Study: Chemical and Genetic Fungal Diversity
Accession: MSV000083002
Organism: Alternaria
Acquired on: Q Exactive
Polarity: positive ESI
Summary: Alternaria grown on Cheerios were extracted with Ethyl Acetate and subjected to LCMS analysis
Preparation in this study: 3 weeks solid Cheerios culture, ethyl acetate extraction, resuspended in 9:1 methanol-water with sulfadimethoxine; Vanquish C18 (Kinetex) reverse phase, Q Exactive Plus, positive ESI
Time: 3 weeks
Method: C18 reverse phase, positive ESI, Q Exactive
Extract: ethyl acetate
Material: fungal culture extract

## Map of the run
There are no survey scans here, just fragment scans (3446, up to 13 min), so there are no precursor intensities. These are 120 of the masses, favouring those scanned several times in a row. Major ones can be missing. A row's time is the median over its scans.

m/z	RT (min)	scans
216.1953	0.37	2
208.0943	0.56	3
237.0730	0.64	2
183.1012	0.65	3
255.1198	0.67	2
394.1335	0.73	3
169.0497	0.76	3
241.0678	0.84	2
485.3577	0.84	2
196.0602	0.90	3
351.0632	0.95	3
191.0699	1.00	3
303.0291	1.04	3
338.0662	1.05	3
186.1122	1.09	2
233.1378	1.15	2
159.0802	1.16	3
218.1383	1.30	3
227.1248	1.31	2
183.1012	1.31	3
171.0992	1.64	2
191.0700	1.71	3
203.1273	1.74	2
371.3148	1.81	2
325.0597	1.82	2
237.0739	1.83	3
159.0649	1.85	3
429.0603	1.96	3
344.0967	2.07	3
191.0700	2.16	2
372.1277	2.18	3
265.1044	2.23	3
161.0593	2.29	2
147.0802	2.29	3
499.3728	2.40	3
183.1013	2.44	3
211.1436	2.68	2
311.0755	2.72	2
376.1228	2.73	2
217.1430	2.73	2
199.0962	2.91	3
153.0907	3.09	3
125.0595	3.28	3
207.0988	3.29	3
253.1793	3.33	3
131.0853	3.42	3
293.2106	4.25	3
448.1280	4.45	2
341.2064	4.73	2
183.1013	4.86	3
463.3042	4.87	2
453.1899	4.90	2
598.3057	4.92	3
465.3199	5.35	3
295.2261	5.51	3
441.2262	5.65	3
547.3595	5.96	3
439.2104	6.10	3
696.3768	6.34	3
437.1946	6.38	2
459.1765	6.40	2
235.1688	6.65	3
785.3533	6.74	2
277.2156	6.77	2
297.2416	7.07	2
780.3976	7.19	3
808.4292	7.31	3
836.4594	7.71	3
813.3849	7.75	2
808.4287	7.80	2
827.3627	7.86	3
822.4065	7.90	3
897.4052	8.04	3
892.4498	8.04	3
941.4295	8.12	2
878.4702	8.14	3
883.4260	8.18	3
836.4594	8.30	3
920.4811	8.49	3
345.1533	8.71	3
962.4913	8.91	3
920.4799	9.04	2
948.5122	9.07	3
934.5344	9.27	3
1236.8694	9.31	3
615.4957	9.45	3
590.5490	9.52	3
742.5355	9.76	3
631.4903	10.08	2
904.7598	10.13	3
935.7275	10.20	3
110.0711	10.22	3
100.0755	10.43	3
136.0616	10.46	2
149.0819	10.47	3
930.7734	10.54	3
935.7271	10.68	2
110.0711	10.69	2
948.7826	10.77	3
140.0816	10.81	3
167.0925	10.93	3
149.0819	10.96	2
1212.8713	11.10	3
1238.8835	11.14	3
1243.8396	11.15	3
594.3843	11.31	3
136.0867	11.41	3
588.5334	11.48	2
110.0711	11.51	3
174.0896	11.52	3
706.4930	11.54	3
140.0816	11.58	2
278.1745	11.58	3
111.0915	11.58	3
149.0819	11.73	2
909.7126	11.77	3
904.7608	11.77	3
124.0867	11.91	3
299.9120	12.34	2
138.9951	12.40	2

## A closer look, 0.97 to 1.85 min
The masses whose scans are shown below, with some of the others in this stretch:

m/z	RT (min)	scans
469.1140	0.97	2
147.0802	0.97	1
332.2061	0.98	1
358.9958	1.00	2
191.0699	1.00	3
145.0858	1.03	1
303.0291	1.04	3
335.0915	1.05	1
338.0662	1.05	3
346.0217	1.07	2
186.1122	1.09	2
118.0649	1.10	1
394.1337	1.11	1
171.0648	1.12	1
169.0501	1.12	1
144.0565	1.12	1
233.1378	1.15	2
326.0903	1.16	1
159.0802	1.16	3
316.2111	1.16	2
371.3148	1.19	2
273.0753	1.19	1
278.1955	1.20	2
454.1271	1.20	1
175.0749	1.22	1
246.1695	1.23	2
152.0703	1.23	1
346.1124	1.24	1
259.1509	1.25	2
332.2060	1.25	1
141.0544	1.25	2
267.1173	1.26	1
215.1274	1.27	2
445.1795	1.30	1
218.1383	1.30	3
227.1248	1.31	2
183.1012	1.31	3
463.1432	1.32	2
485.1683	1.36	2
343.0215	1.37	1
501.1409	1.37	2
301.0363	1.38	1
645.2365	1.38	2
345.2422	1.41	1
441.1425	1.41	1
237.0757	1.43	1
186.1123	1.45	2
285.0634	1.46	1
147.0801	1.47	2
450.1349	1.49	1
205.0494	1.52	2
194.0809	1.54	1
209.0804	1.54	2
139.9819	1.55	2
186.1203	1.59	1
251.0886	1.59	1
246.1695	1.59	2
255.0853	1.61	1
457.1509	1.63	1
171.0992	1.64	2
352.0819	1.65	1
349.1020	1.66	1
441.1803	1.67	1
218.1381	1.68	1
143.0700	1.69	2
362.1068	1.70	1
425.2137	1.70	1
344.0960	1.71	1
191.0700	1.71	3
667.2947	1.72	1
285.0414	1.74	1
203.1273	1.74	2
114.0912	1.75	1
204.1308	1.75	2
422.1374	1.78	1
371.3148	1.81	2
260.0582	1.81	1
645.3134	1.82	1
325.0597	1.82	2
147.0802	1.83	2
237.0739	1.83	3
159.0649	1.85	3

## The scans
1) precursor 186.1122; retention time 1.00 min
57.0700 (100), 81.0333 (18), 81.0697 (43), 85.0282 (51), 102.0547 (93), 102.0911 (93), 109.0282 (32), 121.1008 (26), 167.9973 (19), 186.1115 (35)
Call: C9H16NO3+; most likely C9H15NO3 as [M+H]+. No structure assigned. Confidence 0.78.
Peak formulas, by exact mass: 186.1115 precursor | 109.0282 C6H5O2+ | 102.0911 C5H12NO+ | 102.0547 C4H8NO2+ | 85.0282 C4H5O2+ | 81.0697 C6H9+ | 81.0333 C5H5O+ | 57.0700 C4H9+

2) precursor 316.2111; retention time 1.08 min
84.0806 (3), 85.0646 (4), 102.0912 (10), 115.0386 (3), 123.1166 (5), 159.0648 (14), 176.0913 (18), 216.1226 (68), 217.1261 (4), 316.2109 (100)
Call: [M+H]+ of C16H29NO5; best candidate, uncertain: COC(=O)CCC(=O)OCCN1C(C)(C)CC(O)CC1(C)C. Confidence 0.66.
Ranked candidates for C16H29NO5 [M+H]+: COC(=O)CCC(=O)OCCN1C(C)(C)CC(O)CC1(C)C 0.66 | C=C(CC(=O)OC)OOCCN1C(C)(C)CC(O)CC1(C)C 0.06 | COC(=O)CCC(=O)OCCN1C(C)(C)CCC(O)C1(C)C 0.03 | other 0.25
Peak formulas, by exact mass: 316.2109 precursor | 216.1226 C10H18NO4+ | 176.0913 C7H14NO4+ | 159.0648 C7H11O4+ | 123.1166 C9H15+ | 115.0386 C5H7O3+ | 102.0912 C5H12NO+ | 85.0646 C5H9O+

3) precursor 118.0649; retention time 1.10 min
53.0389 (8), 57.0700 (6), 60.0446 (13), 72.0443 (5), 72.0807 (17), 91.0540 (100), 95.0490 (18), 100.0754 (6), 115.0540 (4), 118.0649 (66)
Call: Tentative composition C8H8N+. A better scan would help confirm this. Confidence 0.73.
Peak formulas, by exact mass: 118.0649 precursor | 91.0540 C7H7+ | 53.0389 C4H5+

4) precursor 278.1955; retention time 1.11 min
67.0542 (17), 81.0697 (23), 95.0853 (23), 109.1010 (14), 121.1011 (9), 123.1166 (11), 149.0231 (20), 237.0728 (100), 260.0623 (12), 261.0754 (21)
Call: Tentative composition C13H28NO5+. Another ion of the same compound would help confirm this. Much of the strong signal is not assigned to this ion.

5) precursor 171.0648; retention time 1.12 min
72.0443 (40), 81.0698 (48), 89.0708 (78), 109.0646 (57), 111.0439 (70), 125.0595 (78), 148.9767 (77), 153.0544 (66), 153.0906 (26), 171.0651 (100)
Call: C8H11O4+; most likely C8H10O4 as [M+H]+. No structure assigned. Confidence 0.83.
Peak formulas, by exact mass: 171.0651 precursor | 153.0544 C8H9O3+ | 125.0595 C7H9O2+ | 111.0439 C6H7O2+ | 109.0646 C7H9O+ | 81.0698 C6H9+

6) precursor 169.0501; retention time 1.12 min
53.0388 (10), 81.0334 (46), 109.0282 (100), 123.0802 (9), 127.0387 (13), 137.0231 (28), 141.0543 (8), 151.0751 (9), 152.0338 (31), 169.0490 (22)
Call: Neutral losses: CH4O to 137.0231, C2H2O to 127.0387, C2H4O2 to 109.0282. Fragments with one fitting formula: 141.0543 C7H9O3+, 127.0387 C6H7O3+, 109.0282 C6H5O2+, 81.0334 C5H5O+, 53.0388 C4H5+. No formula scored well. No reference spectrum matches.

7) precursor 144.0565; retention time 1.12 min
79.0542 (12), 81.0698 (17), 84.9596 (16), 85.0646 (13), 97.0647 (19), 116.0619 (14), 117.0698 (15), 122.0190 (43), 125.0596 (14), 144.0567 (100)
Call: Neutral losses: CO to 116.0619. Fragments with one fitting formula: 81.0698 C6H9+, 79.0542 C6H7+. No formula scored well. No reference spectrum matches.

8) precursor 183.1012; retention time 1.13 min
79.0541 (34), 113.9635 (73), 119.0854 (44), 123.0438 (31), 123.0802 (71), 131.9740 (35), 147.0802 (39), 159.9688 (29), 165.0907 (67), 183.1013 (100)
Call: C10H15O3+; most likely C10H14O3 as [M+H]+. No structure assigned. Confidence 0.76.
Peak formulas, by exact mass: 183.1013 precursor | 165.0907 C10H13O2+ | 147.0802 C10H11O+ | 123.0802 C8H11O+ | 123.0438 C7H7O2+ | 119.0854 C9H11+ | 79.0541 C6H7+

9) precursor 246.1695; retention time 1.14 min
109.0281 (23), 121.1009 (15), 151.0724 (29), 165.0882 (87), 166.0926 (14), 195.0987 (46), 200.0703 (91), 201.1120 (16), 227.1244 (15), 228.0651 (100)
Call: Tentative composition C12H24NO4+. A better scan would help confirm this. Much of the strong signal is not assigned to this ion.

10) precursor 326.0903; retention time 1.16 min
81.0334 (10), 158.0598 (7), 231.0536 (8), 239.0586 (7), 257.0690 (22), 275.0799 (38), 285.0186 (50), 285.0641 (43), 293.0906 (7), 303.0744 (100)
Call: Likely metal adduct ion. Confidence 0.55.

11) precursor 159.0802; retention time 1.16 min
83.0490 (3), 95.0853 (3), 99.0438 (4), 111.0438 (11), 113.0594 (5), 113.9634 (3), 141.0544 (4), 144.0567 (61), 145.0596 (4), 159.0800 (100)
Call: C11H11O+; most likely C11H10O as [M+H]+. No structure assigned. Confidence 0.75.
Ranked candidates for C11H10O [M+H]+: 2-methoxynaphthalene, COc1ccc2ccccc2c1 0.08 | 1-methoxynaphthalene, COc1cccc2ccccc12 0.07 | other 0.85
Peak formulas, by exact mass: 159.0800 precursor | 144.0567 C10H8O+• | 83.0490 C5H7O+

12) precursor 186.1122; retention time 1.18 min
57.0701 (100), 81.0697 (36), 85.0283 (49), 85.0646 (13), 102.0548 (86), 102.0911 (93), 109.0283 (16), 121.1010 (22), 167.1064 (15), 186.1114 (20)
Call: C9H16NO3+; most likely C9H15NO3 as [M+H]+. No structure assigned. Confidence 0.78.
Peak formulas, by exact mass: 186.1114 precursor | 109.0283 C6H5O2+ | 102.0911 C5H12NO+ | 102.0548 C4H8NO2+ | 85.0646 C5H9O+ | 85.0283 C4H5O2+ | 81.0697 C6H9+ | 57.0701 C4H9+

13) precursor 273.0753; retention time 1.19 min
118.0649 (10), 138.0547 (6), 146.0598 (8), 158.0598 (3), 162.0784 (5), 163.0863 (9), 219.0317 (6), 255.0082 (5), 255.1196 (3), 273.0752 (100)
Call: Probably not a sample metabolite as such: calcium adduct ion, CaC9H17N2O5+. Confidence 0.50.

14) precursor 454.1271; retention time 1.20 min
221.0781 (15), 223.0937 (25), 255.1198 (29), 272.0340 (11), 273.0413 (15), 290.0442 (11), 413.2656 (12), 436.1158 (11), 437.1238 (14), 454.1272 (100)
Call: Neutral losses: H2O to 436.1158. No formula scored well. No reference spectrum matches.

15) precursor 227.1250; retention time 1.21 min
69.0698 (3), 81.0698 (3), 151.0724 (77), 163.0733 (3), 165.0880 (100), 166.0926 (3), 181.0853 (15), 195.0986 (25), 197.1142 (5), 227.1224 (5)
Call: Tentative composition C10H20NaO4+. This spectrum alone may not be enough to confirm it. Confidence 0.65.
Peak formulas, by exact mass: 227.1224 precursor | 197.1142 C9H18NaO3+ | 195.0986 C9H16NaO3+ | 165.0880 C8H14NaO2+ | 151.0724 C7H12NaO2+

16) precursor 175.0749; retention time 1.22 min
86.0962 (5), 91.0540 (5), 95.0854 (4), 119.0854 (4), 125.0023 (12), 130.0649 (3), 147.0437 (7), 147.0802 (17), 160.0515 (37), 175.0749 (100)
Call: Neutral losses: CO to 147.0802, C2H4 to 147.0437. Fragments with one fitting formula: 130.0649 C9H8N+, 119.0854 C9H11+, 95.0854 C7H11+, 91.0540 C7H7+, 86.0962 C5H12N+. No formula scored well. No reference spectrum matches.

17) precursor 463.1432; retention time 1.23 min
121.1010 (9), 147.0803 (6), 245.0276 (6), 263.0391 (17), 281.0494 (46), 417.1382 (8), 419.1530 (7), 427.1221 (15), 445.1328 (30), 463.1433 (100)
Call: Neutral losses: H2O to 445.1328, 2 H2O to 427.1221, CO2 to 419.1530, CH2O2 to 417.1382. Fragments with one fitting formula: 121.1010 C9H13+. No formula scored well. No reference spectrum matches.

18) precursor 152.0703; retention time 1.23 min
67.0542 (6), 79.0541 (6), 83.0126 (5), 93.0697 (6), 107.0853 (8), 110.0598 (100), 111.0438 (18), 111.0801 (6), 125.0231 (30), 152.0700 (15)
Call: [M+H]+ of C8H9NO2; best candidate, uncertain: Acetaminophen, CC(=O)Nc1ccc(O)cc1. Confidence 0.50.
Ranked candidates for C8H9NO2 [M+H]+: Acetaminophen, CC(=O)Nc1ccc(O)cc1 0.50 | 3-Acetamidophenol, CC(=O)Nc1cccc(O)c1 0.13 | N-(6-oxocyclohexa-1,4-dien-1-yl)acetamide, CC(=O)NC1=CCC=CC1=O 0.03 | other 0.34
Peak formulas, by exact mass: 152.0700 precursor | 111.0438 C6H7O2+ | 110.0598 C6H8NO+ | 93.0697 C7H9+ | 83.0126 C4H3O2+ | 79.0541 C6H7+ | 67.0542 C5H7+

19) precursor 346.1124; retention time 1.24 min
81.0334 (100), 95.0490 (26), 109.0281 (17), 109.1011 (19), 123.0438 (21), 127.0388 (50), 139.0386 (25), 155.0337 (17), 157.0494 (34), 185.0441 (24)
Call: Ion formula C14H20NO9+; adduct and structure open. Confidence 0.97.
Peak formulas, by exact mass: 185.0441 C8H9O5+ | 157.0494 C7H9O4+ | 155.0337 C7H7O4+ | 139.0386 C7H7O3+ | 127.0388 C6H7O3+ | 123.0438 C7H7O2+ | 109.1011 C8H13+ | 109.0281 C6H5O2+ | 95.0490 C6H7O+ | 81.0334 C5H5O+

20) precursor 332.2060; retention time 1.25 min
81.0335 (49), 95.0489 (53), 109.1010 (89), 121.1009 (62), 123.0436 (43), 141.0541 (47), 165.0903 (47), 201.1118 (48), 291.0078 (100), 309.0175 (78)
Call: C16H30NO6+; most likely C16H26O6 as [M+NH4]+. No structure assigned. A better scan would help confirm this. Confidence 0.79.
Peak formulas, by exact mass: 201.1118 C10H17O4+ | 165.0903 C10H13O2+ | 141.0541 C7H9O3+ | 123.0436 C7H7O2+ | 121.1009 C9H13+ | 109.1010 C8H13+ | 95.0489 C6H7O+ | 81.0335 C5H5O+

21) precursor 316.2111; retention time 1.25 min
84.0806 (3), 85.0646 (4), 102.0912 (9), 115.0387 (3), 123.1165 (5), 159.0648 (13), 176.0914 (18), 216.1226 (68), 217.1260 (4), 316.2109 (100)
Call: [M+H]+ of C16H29NO5; best candidate, uncertain: COC(=O)CCC(=O)OCCN1C(C)(C)CC(O)CC1(C)C. Confidence 0.66.
Ranked candidates for C16H29NO5 [M+H]+: COC(=O)CCC(=O)OCCN1C(C)(C)CC(O)CC1(C)C 0.66 | C=C(CC(=O)OC)OOCCN1C(C)(C)CC(O)CC1(C)C 0.06 | COC(=O)CCC(=O)OCCN1C(C)(C)CCC(O)C1(C)C 0.03 | other 0.25
Peak formulas, by exact mass: 316.2109 precursor | 216.1226 C10H18NO4+ | 176.0914 C7H14NO4+ | 159.0648 C7H11O4+ | 123.1165 C9H15+ | 115.0387 C5H7O3+ | 102.0912 C5H12NO+ | 85.0646 C5H9O+

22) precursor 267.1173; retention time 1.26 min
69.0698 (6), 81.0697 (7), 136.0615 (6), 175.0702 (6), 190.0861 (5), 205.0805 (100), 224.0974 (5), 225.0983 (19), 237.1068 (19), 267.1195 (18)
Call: C8H16N6NaO3+; most likely C8H16N6O3 as [M+Na]+. No structure assigned. A better scan would help confirm this. Confidence 0.73.
Ranked candidates for C8H16N6O3 [M+Na]+: COCN(COC)c1nc(N)nc(NCO)n1 0.34 | COCNc1nc(NCO)nc(NCOC)n1 0.07 | COCNc1nc(N)nc(N(CO)COC)n1 0.04 | other 0.55
Peak formulas, by exact mass: 267.1195 precursor | 237.1068 C7H14N6NaO2+ | 205.0805 C6H10N6NaO+ | 136.0615 C5H6N5+

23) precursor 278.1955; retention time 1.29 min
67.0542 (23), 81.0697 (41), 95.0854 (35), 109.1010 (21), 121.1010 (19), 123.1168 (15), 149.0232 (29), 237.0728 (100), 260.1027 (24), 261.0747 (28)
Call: Tentative composition C13H28NO5+. Another ion of the same compound would help confirm this.

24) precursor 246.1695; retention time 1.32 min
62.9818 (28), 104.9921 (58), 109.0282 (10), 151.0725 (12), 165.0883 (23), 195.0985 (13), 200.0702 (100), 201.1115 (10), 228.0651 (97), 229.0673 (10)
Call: Tentative composition C12H24NO4+. Much of the strong signal is not assigned to this ion.

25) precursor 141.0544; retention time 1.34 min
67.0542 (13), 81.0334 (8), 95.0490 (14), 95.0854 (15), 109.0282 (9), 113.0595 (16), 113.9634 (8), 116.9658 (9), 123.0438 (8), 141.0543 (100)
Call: Neutral losses: CO to 113.0595, CH4O to 109.0282, CH2O2 to 95.0490, C2H2O3 to 67.0542. Fragments with one fitting formula: 123.0438 C7H7O2+, 113.0595 C6H9O2+, 109.0282 C6H5O2+, 95.0490 C6H7O+, 81.0334 C5H5O+, 67.0542 C5H7+. No formula scored well. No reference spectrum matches.

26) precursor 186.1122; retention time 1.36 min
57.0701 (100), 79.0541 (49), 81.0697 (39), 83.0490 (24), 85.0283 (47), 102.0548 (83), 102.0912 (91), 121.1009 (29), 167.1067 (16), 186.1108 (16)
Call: C9H16NO3+; most likely C9H15NO3 as [M+H]+. No structure assigned. Confidence 0.81.
Ranked candidates for C9H15NO3 [M+H]+: CC(=O)CC(=O)NC(=O)CC(C)C (in silico) 0.07 | 2-methyl-N-(3-oxobutanoyl)butanamide, CCC(C)C(=O)NC(=O)CC(C)=O 0.06 | N-(3-oxobutanoyl)pentanamide, CCCCC(=O)NC(=O)CC(C)=O 0.04 | other 0.83
Peak formulas, by exact mass: 186.1108 precursor | 102.0912 C5H12NO+ | 102.0548 C4H8NO2+ | 85.0283 C4H5O2+ | 83.0490 C5H7O+ | 81.0697 C6H9+ | 79.0541 C6H7+ | 57.0701 C4H9+

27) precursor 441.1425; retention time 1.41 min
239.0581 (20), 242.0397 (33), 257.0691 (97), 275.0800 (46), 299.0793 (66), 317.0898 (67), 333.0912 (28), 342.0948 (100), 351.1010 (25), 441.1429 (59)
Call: No formula scored well. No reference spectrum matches.

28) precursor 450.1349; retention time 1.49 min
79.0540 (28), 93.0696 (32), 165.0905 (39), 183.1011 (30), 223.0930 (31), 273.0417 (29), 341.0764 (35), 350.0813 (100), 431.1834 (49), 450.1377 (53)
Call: Fragments with one fitting formula: 93.0696 C7H9+, 79.0540 C6H7+. No formula scored well. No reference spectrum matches.

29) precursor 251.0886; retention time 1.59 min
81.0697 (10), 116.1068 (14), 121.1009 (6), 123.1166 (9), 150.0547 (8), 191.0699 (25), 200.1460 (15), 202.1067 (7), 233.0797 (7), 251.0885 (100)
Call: Ion formula C11H16NaO5+; adduct and structure open. Another ion of the same compound would help confirm this. Confidence 0.97.
Peak formulas, by exact mass: 251.0885 precursor | 191.0699 C11H11O3+ | 123.1166 C9H15+ | 121.1009 C9H13+ | 81.0697 C6H9+

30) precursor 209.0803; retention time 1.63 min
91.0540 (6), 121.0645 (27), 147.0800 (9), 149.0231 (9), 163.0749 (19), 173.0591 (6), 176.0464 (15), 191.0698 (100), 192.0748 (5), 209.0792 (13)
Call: Ion formula C11H13O4+; adduct and structure open. Confidence 1.00.
Peak formulas, by exact mass: 209.0792 precursor | 191.0698 C11H11O3+ | 176.0464 C10H8O3+• | 173.0591 C11H9O2+ | 163.0749 C10H11O2+ | 149.0231 C8H5O3+ | 147.0800 C10H11O+ | 121.0645 C8H9O+ | 91.0540 C7H7+

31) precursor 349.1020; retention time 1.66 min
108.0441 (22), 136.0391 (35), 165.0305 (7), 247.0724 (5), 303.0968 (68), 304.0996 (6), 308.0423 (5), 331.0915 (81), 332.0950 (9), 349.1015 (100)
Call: Ion formula C16H17N2O7+; adduct and structure open. Confidence 0.99.
Peak formulas, by exact mass: 349.1015 precursor | 331.0915 C16H15N2O6+ | 303.0968 C15H15N2O5+ | 136.0391 C7H6NO2+ | 108.0441 C6H6NO+

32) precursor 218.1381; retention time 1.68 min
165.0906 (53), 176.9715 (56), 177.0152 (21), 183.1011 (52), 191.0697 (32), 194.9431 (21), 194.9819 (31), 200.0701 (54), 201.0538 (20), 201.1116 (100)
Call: C10H20NO4+; most likely C10H16O4 as [M+NH4]+. No structure assigned. Confidence 0.96.
Peak formulas, by exact mass: 201.1116 C10H17O4+ | 183.1011 C10H15O3+ | 165.0906 C10H13O2+

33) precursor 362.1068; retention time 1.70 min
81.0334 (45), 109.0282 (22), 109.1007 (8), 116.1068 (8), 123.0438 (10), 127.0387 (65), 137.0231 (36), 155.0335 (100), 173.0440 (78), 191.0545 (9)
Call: Tentative composition C14H20NO10+. Confidence 0.75.
Peak formulas, by exact mass: 191.0545 C7H11O6+ | 173.0440 C7H9O5+ | 155.0335 C7H7O4+ | 137.0231 C7H5O3+ | 127.0387 C6H7O3+ | 123.0438 C7H7O2+ | 109.1007 C8H13+ | 109.0282 C6H5O2+ | 81.0334 C5H5O+

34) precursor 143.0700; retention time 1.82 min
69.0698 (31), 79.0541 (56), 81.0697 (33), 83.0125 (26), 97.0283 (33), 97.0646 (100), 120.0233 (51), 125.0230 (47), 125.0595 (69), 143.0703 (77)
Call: Formula only (level 4): ion C7H11O3+; adduct uncertain.
Peak formulas, by exact mass: 143.0703 precursor | 125.0595 C7H9O2+ | 97.0646 C6H9O+ | 97.0283 C5H5O2+ | 83.0125 C4H3O2+ | 81.0697 C6H9+ | 79.0541 C6H7+ | 69.0698 C5H9+

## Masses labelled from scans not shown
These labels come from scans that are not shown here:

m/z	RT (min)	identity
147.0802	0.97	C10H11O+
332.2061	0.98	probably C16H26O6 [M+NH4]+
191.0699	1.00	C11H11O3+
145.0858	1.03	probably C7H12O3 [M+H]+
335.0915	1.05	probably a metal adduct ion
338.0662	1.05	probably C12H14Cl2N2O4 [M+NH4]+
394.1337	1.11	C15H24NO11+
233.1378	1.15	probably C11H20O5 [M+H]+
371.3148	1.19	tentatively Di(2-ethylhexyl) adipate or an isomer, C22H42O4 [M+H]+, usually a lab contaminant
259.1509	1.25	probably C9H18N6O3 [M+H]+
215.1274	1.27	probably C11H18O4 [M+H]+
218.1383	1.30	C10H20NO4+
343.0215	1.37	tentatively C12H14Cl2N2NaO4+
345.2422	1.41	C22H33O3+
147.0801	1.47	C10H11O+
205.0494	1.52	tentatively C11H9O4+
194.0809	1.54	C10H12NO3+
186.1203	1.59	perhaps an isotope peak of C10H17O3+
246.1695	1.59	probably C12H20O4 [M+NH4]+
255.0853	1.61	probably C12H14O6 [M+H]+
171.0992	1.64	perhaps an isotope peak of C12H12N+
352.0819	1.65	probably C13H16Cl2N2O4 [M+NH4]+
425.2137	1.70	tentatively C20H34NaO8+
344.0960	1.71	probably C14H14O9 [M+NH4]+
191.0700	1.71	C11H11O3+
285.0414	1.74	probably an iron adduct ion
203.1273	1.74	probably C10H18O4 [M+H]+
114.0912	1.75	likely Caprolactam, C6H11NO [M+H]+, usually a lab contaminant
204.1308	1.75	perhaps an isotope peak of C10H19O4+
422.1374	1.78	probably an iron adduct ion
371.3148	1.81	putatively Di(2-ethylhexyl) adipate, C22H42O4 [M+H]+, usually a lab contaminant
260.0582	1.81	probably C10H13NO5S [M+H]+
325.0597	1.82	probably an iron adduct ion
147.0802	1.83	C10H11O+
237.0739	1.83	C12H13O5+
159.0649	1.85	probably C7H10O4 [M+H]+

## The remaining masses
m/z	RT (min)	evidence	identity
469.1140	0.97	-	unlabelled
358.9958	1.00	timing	probably [M+K]+ of the molecule that gives 338.0662 (C12H14Cl2N2O4)
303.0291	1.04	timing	probably [M+H-H2O]+ of the molecule that gives 338.0662 (C12H14Cl2N2O4)
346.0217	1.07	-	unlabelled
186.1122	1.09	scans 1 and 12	probably C9H15NO3 [M+H]+
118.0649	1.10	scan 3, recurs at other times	tentatively C8H8N+ (perhaps background, or a peak's tail)
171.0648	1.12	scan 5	probably C8H10O4 [M+H]+
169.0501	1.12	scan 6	unlabelled
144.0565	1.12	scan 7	unlabelled
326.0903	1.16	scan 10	probably a metal adduct ion
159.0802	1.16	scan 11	probably C11H10O [M+H]+
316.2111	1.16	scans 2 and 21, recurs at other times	tentatively COC(=O)CCC(=O)OCCN1C(C)(C)CC(O)CC1(C)C, C16H29NO5 [M+H]+, usually a lab contaminant (perhaps background, or a peak's tail)
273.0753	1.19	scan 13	probably a calcium adduct ion
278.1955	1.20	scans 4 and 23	tentatively C13H28NO5+ (the spectrum may be mixed)
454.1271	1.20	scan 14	unlabelled
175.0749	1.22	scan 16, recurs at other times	unlabelled (perhaps background, or a peak's tail)
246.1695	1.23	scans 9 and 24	tentatively C12H24NO4+ (the spectrum may be mixed)
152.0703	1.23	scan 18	tentatively Acetaminophen, C8H9NO2 [M+H]+
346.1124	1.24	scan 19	C14H20NO9+
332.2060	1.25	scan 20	probably C16H26O6 [M+NH4]+
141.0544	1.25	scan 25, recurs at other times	unlabelled (perhaps background, or a peak's tail)
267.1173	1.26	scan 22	probably C8H16N6O3 [M+Na]+
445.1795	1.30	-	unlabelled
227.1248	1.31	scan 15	tentatively C10H20NaO4+
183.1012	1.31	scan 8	probably C10H14O3 [M+H]+
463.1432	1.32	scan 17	unlabelled
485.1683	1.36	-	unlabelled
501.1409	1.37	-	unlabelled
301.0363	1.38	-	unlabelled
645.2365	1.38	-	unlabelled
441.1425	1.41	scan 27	unlabelled
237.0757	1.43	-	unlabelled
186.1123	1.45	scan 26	probably C9H15NO3 [M+H]+
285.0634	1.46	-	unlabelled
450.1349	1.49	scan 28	unlabelled
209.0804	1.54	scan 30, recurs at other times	C11H13O4+ (perhaps background, or a peak's tail)
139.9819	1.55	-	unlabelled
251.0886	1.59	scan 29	probably C11H16NaO5+
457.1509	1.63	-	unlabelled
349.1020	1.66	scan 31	C16H17N2O7+
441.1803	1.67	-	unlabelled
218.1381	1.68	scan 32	probably C10H16O4 [M+NH4]+
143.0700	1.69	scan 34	C7H11O3+
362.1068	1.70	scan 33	tentatively C14H20NO10+
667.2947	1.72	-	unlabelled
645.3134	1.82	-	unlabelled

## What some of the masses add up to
- At 1.05 min, 3 masses probably come from one molecule, C12H14Cl2N2O4: 338.0662 [M+NH4]+, 358.9958 [M+K]+ and 303.0291 [M+H-H2O]+.